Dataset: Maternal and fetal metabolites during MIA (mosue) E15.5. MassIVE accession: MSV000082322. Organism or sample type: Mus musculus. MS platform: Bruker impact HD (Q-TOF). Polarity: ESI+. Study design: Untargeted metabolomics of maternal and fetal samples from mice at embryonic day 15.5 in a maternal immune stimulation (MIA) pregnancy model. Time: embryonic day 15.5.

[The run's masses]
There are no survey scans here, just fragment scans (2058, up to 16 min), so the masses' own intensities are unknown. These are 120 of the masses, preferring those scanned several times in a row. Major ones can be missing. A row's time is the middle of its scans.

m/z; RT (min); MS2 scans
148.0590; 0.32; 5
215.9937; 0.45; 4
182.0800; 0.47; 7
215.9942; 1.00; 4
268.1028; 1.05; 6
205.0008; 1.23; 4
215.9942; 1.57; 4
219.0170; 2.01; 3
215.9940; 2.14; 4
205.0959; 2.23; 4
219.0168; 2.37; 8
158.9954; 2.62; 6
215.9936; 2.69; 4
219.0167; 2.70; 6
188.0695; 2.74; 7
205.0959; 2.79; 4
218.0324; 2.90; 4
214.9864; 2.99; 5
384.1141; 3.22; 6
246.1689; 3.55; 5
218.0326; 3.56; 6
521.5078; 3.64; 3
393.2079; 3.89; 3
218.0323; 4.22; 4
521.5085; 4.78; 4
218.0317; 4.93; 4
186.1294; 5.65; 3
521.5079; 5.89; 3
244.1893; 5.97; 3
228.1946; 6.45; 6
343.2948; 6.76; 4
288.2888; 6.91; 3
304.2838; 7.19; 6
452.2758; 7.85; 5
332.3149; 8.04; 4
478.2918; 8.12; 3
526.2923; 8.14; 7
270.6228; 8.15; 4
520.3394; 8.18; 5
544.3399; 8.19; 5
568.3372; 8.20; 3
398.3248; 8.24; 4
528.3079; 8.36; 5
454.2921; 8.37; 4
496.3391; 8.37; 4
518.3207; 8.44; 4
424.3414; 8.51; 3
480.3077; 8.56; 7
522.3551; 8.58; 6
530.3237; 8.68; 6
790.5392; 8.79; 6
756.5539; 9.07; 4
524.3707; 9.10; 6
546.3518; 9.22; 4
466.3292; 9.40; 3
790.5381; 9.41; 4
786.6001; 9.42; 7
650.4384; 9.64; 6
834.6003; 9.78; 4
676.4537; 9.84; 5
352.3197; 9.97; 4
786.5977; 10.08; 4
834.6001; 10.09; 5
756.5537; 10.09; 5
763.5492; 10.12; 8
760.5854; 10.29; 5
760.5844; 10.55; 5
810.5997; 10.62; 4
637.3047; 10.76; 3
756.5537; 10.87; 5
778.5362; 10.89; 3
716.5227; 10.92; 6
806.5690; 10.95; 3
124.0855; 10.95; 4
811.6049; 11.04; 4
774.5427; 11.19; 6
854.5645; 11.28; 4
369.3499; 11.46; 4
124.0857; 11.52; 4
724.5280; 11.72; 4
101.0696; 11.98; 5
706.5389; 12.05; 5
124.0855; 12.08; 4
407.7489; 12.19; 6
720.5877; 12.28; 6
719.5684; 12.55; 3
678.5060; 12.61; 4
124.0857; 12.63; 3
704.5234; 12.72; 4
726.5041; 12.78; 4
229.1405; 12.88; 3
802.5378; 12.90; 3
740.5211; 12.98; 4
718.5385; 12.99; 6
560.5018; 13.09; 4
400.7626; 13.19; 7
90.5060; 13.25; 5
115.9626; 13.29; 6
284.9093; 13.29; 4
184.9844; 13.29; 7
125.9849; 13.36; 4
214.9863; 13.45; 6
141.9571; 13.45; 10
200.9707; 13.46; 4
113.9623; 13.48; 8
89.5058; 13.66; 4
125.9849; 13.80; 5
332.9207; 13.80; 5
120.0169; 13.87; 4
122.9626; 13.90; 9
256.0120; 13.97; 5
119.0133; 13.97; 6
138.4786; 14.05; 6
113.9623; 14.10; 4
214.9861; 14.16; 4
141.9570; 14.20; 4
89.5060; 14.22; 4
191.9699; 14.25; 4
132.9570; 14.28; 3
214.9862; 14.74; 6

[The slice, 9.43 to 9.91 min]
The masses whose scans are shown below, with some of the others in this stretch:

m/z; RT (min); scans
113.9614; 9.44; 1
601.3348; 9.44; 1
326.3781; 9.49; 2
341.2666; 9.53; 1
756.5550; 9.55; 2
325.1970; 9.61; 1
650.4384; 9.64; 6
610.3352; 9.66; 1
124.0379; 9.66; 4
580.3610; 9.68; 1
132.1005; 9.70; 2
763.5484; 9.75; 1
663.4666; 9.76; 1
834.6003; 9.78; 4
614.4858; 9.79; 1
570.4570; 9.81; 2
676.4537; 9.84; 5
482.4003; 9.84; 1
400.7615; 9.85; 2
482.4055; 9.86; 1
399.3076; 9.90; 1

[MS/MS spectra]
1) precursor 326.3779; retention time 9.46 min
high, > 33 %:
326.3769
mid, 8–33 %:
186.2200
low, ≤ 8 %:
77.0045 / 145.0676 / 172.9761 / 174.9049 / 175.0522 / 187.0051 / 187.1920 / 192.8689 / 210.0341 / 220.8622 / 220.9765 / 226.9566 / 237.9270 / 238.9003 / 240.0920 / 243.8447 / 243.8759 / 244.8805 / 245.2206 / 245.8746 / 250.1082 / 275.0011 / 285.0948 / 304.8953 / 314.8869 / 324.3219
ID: Tentatively Didecyl-dimethylammonium, CCCCCCCCCC[N+](C)(C)CCCCCCCCCC or a related isomer (C22H48N, [M]+).

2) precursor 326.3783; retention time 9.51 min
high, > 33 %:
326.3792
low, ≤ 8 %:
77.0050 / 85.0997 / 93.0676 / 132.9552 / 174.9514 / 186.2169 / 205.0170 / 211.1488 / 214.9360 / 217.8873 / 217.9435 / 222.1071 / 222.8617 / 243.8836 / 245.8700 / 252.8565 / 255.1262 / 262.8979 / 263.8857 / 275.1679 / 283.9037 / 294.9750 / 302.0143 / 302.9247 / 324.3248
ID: Ion formula probably C22H48N+.

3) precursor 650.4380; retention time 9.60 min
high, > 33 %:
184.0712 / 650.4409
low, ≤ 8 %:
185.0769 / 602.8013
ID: Ion formula C33H65NO9P+; adduct and structure open. This scan alone may not settle the call.
Fragment ions:
- 650.4409 = C33H65NO9P+ (precursor)

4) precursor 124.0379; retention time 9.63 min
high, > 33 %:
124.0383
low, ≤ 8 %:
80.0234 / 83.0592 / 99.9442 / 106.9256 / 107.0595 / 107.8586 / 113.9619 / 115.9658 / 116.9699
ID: Reads as inorganic or metal-containing ion. This scan alone may not settle the call.

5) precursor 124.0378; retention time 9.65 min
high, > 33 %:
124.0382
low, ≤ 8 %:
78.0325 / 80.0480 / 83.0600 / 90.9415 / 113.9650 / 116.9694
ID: Reads as inorganic or metal-containing ion. This scan alone may not settle the call.

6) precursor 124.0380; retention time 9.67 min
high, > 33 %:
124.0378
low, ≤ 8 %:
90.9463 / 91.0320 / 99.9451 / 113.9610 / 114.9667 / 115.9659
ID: Reads as inorganic or metal-containing ion.

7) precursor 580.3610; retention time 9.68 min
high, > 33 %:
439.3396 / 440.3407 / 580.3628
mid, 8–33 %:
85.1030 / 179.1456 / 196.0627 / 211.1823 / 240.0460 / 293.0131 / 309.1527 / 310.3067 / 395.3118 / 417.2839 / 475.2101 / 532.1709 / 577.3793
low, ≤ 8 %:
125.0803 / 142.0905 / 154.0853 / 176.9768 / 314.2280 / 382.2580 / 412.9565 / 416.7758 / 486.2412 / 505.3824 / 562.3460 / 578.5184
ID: Ion formula probably C28H55NO9P+.
Fragment ions:
- 580.3628 = C28H55NO9P+ (precursor)
- 562.3460 = C28H53NO8P+
- 439.3396 = C26H47O5+
- 395.3118 = C24H43O4+
- 382.2580 = C21H36NO5+
- 154.0853 = C8H12NO2+

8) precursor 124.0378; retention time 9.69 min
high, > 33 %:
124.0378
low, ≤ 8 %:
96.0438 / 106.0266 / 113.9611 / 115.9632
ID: Reads as inorganic or metal-containing ion. This scan alone may not settle the call.

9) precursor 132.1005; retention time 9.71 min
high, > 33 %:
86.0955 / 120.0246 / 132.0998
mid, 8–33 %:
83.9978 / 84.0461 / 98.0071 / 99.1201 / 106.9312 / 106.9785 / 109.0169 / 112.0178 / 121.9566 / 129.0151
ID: Mass differences fit CH2O2 to 86.0955.

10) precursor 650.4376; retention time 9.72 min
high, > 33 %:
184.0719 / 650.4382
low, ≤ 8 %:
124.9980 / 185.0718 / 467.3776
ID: Likely formula C33H64NO9P ([M+H]+, ion C33H65NO9P+).
Fragment ions:
- 650.4382 = C33H65NO9P+ (precursor)
- 184.0719 = C5H15NO4P+

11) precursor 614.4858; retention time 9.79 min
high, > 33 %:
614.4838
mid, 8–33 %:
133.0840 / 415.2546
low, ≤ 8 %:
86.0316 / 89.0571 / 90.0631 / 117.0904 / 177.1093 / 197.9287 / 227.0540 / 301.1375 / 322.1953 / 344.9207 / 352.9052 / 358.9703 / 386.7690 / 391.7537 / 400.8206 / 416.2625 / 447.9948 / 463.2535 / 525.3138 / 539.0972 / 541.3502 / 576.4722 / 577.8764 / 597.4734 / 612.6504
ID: Ion formula probably C31H68NO10+.

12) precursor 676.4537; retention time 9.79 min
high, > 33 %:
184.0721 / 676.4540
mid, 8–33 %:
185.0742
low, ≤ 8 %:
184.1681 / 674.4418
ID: Likely formula C35H66NO9P ([M+H]+, ion C35H67NO9P+). Likely class: Glycerophospholipids.
Fragment ions:
- 676.4540 = C35H67NO9P+ (precursor)
- 184.0721 = C5H15NO4P+

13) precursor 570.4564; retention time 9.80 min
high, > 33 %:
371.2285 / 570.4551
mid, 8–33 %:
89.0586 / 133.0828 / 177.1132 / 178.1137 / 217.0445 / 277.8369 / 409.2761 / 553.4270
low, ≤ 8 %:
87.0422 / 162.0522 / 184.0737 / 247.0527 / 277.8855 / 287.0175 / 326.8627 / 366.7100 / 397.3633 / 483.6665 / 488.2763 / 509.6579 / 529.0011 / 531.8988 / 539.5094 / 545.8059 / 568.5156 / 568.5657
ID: Ion formula probably C29H64NO9+.
Fragment ions:
- 570.4551 = C29H64NO9+ (precursor)
- 553.4270 = C29H61O9+
- 371.2285 = C16H35O9+
- 177.1132 = C11H15NO+•
- 89.0586 = C4H9O2+

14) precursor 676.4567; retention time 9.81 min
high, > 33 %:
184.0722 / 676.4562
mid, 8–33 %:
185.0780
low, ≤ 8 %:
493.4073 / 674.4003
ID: Likely formula C35H66NO9P ([M+H]+, ion C35H67NO9P+). Likely class: Glycerophospholipids. This scan alone may not settle the call.
Fragment ions:
- 676.4562 = C35H67NO9P+ (precursor)
- 184.0722 = C5H15NO4P+

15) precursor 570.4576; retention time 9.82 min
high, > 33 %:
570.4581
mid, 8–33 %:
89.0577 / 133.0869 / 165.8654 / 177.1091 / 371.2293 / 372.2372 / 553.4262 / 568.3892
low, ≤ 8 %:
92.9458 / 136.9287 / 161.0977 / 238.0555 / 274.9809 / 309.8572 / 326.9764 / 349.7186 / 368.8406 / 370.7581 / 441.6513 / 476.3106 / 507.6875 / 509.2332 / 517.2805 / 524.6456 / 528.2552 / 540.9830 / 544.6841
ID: Ion formula probably C29H64NO9+.

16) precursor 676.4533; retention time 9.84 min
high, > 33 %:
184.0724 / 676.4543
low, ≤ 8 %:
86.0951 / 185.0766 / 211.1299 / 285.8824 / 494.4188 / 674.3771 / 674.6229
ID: Likely formula C35H66NO9P ([M+H]+, ion C35H67NO9P+). Likely class: Glycerophospholipids.
Fragment ions:
- 676.4543 = C35H67NO9P+ (precursor)
- 184.0724 = C5H15NO4P+

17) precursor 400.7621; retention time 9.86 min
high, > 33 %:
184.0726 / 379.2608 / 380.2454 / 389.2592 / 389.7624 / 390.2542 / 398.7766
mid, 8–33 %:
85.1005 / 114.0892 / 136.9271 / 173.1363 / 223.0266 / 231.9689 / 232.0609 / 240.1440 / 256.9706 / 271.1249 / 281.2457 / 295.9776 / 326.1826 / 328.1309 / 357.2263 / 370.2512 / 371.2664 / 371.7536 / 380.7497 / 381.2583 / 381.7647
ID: Not annotated.

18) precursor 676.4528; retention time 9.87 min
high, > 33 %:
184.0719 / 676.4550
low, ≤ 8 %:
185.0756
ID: Likely formula C35H66NO9P ([M+H]+, ion C35H67NO9P+). Likely class: Glycerophospholipids. This scan alone may not settle the call.
Fragment ions:
- 676.4550 = C35H67NO9P+ (precursor)
- 184.0719 = C5H15NO4P+

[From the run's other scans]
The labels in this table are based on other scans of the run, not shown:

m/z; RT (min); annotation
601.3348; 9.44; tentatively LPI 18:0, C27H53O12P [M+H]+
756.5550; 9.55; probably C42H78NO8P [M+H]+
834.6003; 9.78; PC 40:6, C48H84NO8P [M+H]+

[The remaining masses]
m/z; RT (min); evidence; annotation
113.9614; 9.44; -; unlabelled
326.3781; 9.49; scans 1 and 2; tentatively Didecyl-dimethylammonium or an isomer, C22H48N [M]+, usually a lab contaminant
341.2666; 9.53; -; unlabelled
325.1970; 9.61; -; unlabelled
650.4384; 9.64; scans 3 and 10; probably C33H64NO9P [M+H]+
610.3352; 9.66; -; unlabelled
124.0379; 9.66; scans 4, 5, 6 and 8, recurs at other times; probably an inorganic or metal-containing ion (perhaps background, or a peak's tail)
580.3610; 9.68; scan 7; tentatively C28H55NO9P+
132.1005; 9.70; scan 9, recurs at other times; unlabelled (perhaps background, or a peak's tail)
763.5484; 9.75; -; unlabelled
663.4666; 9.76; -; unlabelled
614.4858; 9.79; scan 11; tentatively C31H68NO10+
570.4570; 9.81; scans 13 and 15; tentatively C29H64NO9+
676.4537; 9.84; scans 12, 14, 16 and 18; probably C35H66NO9P [M+H]+
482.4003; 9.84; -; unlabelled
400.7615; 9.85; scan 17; unlabelled
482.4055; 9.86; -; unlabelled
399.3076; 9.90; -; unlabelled